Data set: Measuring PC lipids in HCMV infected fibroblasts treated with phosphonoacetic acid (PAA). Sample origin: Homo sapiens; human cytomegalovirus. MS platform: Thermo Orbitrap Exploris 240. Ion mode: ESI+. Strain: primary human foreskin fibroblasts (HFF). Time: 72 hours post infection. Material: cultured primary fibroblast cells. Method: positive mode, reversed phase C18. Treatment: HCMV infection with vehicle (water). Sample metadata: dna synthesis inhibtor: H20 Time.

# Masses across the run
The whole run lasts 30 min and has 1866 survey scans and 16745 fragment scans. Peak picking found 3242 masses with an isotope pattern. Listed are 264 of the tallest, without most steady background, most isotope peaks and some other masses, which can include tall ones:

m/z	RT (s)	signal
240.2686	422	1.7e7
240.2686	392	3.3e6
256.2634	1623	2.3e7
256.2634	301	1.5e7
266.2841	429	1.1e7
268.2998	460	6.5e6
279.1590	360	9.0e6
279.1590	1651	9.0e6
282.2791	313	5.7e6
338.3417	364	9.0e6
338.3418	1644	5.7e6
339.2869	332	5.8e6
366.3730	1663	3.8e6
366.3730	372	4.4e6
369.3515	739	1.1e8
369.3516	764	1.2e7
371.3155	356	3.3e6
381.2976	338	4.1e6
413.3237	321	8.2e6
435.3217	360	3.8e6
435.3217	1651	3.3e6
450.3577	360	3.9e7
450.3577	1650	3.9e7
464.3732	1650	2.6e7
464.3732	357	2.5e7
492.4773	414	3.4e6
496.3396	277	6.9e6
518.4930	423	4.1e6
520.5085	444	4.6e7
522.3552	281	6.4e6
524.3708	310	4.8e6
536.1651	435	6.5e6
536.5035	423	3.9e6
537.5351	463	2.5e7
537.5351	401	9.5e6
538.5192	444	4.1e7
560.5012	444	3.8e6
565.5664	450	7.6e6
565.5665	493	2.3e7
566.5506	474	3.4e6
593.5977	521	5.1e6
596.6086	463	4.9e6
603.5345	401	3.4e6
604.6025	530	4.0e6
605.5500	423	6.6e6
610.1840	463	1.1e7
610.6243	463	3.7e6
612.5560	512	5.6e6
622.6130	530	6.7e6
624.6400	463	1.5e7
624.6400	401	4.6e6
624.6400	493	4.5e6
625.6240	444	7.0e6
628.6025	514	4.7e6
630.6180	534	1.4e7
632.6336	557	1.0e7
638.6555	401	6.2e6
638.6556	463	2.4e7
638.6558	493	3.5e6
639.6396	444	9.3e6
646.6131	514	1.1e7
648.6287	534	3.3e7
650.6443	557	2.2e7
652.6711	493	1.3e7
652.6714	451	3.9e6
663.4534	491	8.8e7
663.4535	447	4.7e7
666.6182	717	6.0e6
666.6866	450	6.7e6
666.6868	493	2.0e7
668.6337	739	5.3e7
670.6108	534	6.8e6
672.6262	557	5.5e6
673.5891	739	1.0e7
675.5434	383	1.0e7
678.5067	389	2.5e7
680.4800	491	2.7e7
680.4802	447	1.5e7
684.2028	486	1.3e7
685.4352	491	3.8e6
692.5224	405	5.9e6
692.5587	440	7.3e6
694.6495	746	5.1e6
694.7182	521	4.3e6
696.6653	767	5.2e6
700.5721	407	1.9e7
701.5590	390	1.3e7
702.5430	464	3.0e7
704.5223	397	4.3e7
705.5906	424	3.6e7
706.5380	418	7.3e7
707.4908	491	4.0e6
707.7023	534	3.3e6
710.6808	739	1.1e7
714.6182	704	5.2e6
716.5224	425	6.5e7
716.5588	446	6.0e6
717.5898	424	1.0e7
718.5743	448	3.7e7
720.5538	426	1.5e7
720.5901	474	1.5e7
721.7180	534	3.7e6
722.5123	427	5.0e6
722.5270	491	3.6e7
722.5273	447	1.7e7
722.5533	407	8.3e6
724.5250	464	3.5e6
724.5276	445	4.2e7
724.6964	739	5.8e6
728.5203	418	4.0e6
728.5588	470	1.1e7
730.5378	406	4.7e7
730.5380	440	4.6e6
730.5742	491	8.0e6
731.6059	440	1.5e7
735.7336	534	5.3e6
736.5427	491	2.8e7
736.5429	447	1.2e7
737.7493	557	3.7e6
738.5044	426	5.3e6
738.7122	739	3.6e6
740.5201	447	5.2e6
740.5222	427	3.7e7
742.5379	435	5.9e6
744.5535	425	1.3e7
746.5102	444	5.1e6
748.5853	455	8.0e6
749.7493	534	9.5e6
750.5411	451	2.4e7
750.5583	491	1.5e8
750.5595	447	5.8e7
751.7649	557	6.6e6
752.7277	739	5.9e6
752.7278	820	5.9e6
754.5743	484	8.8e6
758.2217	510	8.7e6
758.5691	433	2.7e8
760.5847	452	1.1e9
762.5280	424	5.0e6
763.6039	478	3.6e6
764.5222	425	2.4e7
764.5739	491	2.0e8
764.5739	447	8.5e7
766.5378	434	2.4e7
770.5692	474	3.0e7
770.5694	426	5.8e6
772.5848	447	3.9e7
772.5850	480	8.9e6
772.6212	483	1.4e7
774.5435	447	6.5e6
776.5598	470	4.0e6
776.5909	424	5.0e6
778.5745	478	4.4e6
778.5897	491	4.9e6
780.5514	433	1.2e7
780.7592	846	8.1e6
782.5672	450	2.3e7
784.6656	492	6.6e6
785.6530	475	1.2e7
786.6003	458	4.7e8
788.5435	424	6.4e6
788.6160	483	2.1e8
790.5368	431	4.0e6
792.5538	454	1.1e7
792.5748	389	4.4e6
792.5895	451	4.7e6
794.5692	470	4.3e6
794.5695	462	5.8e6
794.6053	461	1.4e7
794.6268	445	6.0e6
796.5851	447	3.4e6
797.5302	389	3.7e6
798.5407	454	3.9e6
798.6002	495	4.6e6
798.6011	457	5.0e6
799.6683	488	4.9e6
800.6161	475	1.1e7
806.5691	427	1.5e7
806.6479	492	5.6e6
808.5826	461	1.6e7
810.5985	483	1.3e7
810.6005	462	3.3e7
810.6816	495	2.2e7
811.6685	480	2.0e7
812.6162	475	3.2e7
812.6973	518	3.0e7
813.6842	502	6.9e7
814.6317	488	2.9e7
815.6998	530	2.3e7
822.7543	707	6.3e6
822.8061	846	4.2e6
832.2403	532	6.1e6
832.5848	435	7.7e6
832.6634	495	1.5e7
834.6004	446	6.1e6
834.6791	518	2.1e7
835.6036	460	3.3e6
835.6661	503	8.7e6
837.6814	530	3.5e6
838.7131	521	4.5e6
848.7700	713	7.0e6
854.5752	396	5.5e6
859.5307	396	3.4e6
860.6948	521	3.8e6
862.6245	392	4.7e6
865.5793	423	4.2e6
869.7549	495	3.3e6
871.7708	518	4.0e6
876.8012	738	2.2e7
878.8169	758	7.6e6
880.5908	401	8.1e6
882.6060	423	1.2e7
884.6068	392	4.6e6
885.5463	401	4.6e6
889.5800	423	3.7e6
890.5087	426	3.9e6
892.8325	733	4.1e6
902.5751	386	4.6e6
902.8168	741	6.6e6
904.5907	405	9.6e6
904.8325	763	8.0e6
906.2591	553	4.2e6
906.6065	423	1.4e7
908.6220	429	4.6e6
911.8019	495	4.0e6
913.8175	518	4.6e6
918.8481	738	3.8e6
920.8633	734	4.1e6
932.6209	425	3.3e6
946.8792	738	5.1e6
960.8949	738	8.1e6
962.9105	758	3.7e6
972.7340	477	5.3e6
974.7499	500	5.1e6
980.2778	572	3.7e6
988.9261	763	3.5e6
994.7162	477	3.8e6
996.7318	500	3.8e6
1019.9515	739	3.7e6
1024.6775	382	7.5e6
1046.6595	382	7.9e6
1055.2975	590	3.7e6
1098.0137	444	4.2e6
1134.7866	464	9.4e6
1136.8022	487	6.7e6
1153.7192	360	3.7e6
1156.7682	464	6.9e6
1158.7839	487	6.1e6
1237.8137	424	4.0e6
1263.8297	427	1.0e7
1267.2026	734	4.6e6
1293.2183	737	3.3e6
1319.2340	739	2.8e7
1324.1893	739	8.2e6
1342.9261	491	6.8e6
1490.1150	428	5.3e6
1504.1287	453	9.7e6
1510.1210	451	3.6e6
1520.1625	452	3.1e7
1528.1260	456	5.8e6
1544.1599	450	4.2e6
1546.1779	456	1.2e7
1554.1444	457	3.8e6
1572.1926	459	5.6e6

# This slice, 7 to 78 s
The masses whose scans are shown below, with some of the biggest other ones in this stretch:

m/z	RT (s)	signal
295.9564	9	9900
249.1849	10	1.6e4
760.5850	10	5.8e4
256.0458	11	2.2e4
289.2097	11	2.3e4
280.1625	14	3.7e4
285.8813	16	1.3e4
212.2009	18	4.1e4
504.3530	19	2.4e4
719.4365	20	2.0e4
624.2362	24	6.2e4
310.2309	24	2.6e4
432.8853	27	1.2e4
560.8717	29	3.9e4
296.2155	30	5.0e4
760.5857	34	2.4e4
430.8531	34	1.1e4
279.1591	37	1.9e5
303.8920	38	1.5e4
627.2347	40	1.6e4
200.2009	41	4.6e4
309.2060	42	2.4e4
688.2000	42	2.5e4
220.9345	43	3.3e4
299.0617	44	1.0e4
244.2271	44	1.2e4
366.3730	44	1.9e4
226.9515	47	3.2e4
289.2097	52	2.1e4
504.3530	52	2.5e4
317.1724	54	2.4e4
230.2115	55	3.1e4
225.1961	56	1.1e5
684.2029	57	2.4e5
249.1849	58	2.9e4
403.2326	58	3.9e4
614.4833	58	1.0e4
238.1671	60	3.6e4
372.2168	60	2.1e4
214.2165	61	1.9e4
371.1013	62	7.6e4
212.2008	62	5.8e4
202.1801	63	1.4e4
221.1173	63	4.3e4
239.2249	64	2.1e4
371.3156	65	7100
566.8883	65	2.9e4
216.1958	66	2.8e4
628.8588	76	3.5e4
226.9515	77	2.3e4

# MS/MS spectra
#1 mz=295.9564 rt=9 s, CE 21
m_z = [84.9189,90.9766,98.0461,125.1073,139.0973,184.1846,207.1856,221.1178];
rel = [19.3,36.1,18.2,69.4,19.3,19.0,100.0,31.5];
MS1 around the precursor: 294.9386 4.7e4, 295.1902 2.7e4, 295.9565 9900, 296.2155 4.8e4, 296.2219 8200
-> No confident formula. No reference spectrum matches. The spectrum may be mixed.

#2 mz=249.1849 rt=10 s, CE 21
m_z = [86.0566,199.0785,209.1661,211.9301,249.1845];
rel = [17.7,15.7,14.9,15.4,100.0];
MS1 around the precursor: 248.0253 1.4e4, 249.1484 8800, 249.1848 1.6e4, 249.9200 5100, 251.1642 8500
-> Tentative composition C16H25O2+.

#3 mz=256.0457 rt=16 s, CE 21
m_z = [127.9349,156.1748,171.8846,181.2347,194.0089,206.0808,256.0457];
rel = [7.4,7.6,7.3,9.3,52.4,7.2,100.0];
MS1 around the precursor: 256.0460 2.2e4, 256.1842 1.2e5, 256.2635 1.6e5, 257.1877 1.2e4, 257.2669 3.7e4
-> Ranked ion formulas (unconfirmed): C10H10NO7+, score 0.18. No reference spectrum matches. The spectrum may be mixed.

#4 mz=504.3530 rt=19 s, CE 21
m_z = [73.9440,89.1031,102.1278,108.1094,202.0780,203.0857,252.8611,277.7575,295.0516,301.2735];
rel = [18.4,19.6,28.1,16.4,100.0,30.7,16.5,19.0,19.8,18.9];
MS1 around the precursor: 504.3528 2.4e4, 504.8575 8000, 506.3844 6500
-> Mass differences fit C8H13NO5 to 301.2735. No confident formula. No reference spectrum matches.

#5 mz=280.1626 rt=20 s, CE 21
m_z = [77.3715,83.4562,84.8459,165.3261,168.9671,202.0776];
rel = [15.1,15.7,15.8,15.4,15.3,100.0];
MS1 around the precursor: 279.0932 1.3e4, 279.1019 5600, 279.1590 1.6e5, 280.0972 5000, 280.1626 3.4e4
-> Tentative composition C16H23O4+. The selected precursor is its M+1 isotope peak.

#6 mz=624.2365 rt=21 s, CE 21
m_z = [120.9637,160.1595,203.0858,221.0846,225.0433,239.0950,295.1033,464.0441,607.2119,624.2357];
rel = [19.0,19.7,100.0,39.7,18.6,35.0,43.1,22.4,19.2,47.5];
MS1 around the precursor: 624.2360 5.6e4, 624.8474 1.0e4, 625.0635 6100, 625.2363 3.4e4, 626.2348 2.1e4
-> Ranked ion formulas (unconfirmed): C32H38N3O8S+, score 0.30. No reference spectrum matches.

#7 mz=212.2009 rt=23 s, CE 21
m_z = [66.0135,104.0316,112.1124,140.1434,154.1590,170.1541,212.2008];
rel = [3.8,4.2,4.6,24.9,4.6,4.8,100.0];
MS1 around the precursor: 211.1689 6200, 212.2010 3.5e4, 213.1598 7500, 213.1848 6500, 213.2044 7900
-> Composition C13H26NO+; not identified further.
Peak assignments:
112.1124 = C7H14N+
140.1434 = C9H18N+ (C4H8O lost)
154.1590 = C10H20N+ (C3H6O lost)
170.1541 = C10H20NO+ (C3H6 lost)
212.2008 = C13H26NO+ precursor

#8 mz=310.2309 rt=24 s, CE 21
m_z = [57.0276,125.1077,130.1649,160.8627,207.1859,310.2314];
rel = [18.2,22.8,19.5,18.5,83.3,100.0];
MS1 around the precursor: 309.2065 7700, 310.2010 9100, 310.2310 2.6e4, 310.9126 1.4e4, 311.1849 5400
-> Ranked ion formulas (unconfirmed): C17H32N3S+, score 0.28. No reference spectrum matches.

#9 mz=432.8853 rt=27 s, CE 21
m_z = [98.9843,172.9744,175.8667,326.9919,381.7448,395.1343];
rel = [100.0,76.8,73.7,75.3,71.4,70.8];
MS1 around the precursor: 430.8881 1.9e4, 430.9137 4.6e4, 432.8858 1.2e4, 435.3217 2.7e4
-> Likely inorganic or metal-containing ion.

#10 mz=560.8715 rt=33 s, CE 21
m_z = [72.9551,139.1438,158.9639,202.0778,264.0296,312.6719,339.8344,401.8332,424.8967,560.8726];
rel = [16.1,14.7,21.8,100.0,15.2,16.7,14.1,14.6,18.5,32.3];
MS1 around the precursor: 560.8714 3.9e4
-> Likely inorganic or metal-containing ion.

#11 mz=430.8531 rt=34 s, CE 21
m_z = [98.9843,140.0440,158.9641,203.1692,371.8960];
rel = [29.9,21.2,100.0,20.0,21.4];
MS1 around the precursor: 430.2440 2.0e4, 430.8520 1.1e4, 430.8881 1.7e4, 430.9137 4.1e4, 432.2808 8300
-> Likely inorganic or metal-containing ion. The spectrum may be mixed.

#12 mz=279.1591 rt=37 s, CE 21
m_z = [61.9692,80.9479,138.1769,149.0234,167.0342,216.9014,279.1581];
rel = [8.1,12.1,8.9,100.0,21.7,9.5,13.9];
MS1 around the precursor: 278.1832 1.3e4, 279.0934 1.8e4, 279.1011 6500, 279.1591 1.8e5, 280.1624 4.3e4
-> Ion C16H23O4+, likely [M+H]+ of C16H22O4; structure open. Class: Benzene and substituted derivatives.
Peak assignments:
149.0234 = C8H5O3+
167.0342 = C8H7O4+
279.1581 = C16H23O4+ precursor

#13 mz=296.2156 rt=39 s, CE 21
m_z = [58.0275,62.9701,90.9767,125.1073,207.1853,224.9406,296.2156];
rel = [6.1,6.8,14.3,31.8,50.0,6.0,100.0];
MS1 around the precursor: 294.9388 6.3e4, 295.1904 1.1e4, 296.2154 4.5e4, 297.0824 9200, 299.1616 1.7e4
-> Ranked ion formulas (unconfirmed): C16H30N3S+, score 0.47. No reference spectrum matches.

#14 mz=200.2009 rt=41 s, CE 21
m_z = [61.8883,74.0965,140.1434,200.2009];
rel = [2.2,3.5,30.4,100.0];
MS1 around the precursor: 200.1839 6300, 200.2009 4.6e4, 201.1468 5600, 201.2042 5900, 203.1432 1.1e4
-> Composition C12H26NO+; not identified further.
Peak assignments:
74.0965 = C4H12N+
140.1434 = C9H18N+ (C3H8O lost)
200.2009 = C12H26NO+ precursor

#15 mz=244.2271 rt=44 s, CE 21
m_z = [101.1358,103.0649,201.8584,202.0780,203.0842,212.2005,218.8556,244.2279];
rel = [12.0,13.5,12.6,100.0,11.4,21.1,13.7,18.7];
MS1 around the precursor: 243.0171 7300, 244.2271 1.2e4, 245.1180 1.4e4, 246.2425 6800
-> Tentative composition C14H30NO2+. Another ion of the same compound would help confirm this. Much of the strong signal is not assigned to this ion.

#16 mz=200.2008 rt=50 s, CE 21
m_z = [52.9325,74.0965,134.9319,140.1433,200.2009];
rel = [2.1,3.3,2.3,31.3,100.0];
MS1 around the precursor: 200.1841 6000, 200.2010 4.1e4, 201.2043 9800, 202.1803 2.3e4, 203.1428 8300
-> Composition C12H26NO+; not identified further.
Peak assignments:
74.0965 = C4H12N+
140.1433 = C9H18N+ (C3H8O lost)
200.2009 = C12H26NO+ precursor

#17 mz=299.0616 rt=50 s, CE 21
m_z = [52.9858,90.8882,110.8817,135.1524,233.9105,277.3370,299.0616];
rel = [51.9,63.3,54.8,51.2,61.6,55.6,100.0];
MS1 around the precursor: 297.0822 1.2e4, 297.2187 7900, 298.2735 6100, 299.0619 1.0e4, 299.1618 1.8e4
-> Tentative composition C20H12OP+. May be an in-source fragment. Much of the strong signal is not assigned to this ion. The spectrum may be mixed.

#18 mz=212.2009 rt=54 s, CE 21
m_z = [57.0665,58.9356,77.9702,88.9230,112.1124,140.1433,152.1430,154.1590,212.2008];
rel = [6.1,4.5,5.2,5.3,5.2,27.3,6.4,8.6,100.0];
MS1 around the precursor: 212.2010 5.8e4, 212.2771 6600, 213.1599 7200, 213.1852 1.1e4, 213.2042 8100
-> Composition C13H26NO+; not identified further.
Peak assignments:
112.1124 = C7H14N+
140.1433 = C9H18N+ (C4H8O lost)
152.1430 = C10H18N+ (C3H8O lost)
154.1590 = C10H20N+ (C3H6O lost)
212.2008 = C13H26NO+ precursor

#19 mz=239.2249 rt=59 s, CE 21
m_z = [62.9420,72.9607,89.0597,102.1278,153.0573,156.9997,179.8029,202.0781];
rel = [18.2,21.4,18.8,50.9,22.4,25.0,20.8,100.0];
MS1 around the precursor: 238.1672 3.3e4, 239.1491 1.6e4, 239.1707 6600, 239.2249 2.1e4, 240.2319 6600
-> No confident formula. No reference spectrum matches. The spectrum may be mixed.

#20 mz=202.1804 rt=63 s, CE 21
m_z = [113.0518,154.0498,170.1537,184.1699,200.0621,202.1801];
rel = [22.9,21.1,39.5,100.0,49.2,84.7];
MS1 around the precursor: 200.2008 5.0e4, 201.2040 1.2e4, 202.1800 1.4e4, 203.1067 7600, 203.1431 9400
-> Composition C11H24NO2+; not identified further.
Peak assignments:
170.1537 = C10H20NO+ (CH4O lost)
184.1699 = C11H22NO+ (H2O lost)
202.1801 = C11H24NO2+ precursor
Candidates for C11H23NO2 [M+H]+, with the chance of each:
11-aminoundecanoicacid, NCCCCCCCCCCC(=O)O (30%)
not listed (70%)

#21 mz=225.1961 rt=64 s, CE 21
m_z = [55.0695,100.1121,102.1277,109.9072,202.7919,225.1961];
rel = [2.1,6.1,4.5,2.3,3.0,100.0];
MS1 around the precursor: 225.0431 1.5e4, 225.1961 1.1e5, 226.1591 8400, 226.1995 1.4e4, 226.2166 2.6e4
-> Composition C13H25N2O+; not identified further.
Peak assignments:
100.1121 = C6H14N+
102.1277 = C6H16N+
225.1961 = C13H25N2O+ precursor
Candidates for C13H24N2O [M+H]+, with the chance of each:
Dicyclohexylurea, O=C(NC1CCCCC1)NC1CCCCC1 (36%)
not listed (64%)

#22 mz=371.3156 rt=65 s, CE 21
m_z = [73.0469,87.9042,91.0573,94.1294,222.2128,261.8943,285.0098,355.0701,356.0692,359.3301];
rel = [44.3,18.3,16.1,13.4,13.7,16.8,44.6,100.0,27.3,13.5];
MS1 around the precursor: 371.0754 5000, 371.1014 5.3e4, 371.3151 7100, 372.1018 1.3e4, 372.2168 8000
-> Likely siloxane background ion. The spectrum may be mixed.

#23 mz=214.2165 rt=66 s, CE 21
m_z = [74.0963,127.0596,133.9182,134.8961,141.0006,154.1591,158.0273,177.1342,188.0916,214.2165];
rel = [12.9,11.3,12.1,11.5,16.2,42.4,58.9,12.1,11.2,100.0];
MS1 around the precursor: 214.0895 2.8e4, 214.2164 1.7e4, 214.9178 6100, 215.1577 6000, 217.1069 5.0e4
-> Tentative composition C13H28NO+. The spectrum may be mixed.

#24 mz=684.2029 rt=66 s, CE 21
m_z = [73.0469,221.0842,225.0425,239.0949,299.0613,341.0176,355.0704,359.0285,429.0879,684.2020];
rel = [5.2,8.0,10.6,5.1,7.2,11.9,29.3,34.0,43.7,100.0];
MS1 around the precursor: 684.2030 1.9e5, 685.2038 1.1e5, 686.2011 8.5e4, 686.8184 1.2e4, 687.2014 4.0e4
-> Likely siloxane background ion.

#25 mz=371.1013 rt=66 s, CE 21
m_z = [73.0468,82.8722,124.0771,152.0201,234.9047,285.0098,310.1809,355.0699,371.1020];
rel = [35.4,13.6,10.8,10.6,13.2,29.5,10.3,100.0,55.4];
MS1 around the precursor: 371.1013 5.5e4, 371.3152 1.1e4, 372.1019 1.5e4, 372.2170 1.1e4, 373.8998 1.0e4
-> Likely siloxane background ion.

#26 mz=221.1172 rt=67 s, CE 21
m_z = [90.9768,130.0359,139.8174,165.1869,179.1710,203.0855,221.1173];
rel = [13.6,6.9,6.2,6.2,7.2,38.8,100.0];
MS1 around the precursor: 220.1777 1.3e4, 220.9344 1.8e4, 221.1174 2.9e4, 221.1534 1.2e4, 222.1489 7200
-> Tentative composition C13H17O3+. May be an in-source fragment. The spectrum may be mixed.

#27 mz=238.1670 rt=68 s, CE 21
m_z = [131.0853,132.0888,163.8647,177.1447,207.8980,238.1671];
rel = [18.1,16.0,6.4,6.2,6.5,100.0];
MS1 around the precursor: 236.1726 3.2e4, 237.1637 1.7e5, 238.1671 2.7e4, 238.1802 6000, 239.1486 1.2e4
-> Composition C18H21+; not identified further. The selected precursor is its M+1 isotope peak.

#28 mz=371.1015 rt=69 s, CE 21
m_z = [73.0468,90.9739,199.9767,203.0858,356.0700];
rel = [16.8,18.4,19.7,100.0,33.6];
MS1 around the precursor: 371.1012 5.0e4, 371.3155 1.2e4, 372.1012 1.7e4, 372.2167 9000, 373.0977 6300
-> Likely siloxane background ion. A better scan would help confirm this.

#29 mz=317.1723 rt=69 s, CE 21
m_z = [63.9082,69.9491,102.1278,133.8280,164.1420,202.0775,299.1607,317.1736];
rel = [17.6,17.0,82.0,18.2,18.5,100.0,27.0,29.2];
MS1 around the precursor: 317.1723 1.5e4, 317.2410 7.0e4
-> No confident formula. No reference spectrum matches. The spectrum may be mixed.

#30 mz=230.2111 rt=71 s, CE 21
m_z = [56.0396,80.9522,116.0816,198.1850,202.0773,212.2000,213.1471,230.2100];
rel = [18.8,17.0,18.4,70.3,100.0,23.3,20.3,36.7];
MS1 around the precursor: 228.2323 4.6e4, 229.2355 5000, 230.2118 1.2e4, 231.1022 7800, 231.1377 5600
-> Tentative composition C13H28NO2+. Much of the strong signal is not assigned to this ion.

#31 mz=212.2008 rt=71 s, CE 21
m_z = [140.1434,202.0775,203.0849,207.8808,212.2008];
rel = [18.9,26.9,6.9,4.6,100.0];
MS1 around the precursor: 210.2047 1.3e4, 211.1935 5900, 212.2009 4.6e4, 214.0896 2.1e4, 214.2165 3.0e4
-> Tentative composition C13H26NO+. A better scan would help confirm this.

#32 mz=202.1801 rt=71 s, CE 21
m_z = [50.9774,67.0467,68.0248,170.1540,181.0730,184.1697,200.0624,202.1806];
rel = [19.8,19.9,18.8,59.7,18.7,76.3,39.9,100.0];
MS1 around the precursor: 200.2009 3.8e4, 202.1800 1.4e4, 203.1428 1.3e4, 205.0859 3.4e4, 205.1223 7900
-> Composition C11H24NO2+; not identified further. A better scan would help confirm this.
Peak assignments:
170.1540 = C10H20NO+ (CH4O lost)
184.1697 = C11H22NO+ (H2O lost)
202.1806 = C11H24NO2+ precursor
Candidates for C11H23NO2 [M+H]+, with the chance of each:
11-aminoundecanoicacid, NCCCCCCCCCCC(=O)O (20%)
not listed (80%)

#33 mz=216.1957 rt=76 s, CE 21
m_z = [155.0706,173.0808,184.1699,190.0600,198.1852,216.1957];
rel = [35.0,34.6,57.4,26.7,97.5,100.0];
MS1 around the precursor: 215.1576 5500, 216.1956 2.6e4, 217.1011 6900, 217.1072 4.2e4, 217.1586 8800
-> Ion C12H26NO2+, likely [M+H]+ of C12H25NO2; structure open.
Peak assignments:
184.1699 = C11H22NO+ (CH4O lost)
198.1852 = C12H24NO+ (H2O lost)
216.1957 = C12H26NO2+ precursor

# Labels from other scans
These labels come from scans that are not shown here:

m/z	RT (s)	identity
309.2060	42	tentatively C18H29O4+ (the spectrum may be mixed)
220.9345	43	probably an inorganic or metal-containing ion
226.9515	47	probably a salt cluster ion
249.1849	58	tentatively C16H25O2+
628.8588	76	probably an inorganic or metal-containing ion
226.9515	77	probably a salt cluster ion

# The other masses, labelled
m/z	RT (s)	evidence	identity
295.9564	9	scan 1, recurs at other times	unlabelled (perhaps background, or a peak's tail)
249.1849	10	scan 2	tentatively C16H25O2+
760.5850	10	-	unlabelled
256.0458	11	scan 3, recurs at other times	unlabelled (perhaps background, or a peak's tail)
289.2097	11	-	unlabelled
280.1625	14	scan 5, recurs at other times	perhaps an isotope peak of C16H23O4+ (perhaps background, or a peak's tail)
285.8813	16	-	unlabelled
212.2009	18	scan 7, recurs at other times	C13H26NO+ (perhaps background, or a peak's tail)
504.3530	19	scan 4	unlabelled
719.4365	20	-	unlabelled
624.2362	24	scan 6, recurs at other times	unlabelled (perhaps background, or a peak's tail)
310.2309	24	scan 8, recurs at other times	unlabelled (perhaps background, or a peak's tail)
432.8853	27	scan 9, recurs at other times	probably an inorganic or metal-containing ion (perhaps background, or a peak's tail)
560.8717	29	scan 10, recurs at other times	probably an inorganic or metal-containing ion (perhaps background, or a peak's tail)
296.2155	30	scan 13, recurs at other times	unlabelled (perhaps background, or a peak's tail)
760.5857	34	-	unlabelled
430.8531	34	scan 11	probably an inorganic or metal-containing ion
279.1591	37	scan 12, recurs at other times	probably C16H22O4 [M+H]+ (perhaps background, or a peak's tail)
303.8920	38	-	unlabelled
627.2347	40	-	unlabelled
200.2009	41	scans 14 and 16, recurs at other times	C12H26NO+ (perhaps background, or a peak's tail)
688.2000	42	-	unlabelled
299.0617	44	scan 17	tentatively C20H12OP+ (the spectrum may be mixed)
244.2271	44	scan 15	tentatively C14H30NO2+ (the spectrum may be mixed)
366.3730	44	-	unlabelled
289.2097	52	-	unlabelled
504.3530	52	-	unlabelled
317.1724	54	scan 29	unlabelled
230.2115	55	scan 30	tentatively C13H28NO2+ (the spectrum may be mixed)
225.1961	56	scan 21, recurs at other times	C13H25N2O+ (perhaps background, or a peak's tail)
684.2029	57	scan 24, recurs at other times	probably a siloxane background ion (perhaps background, or a peak's tail)
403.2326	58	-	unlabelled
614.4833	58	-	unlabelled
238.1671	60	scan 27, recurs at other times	perhaps an isotope peak of C18H21+ (perhaps background, or a peak's tail)
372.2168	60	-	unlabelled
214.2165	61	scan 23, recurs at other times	tentatively C13H28NO+ (the spectrum may be mixed) (perhaps background, or a peak's tail)
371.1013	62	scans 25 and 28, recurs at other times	probably a siloxane background ion (perhaps background, or a peak's tail)
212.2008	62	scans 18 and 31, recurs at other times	C13H26NO+ (perhaps background, or a peak's tail)
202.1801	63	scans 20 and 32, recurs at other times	C11H24NO2+ (perhaps background, or a peak's tail)
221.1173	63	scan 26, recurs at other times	tentatively C13H17O3+ (the spectrum may be mixed) (perhaps background, or a peak's tail)
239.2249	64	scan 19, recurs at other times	unlabelled (perhaps background, or a peak's tail)
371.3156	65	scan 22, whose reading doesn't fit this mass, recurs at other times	unlabelled (perhaps background, or a peak's tail)
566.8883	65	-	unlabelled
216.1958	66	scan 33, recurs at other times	probably C12H25NO2 [M+H]+ (perhaps background, or a peak's tail)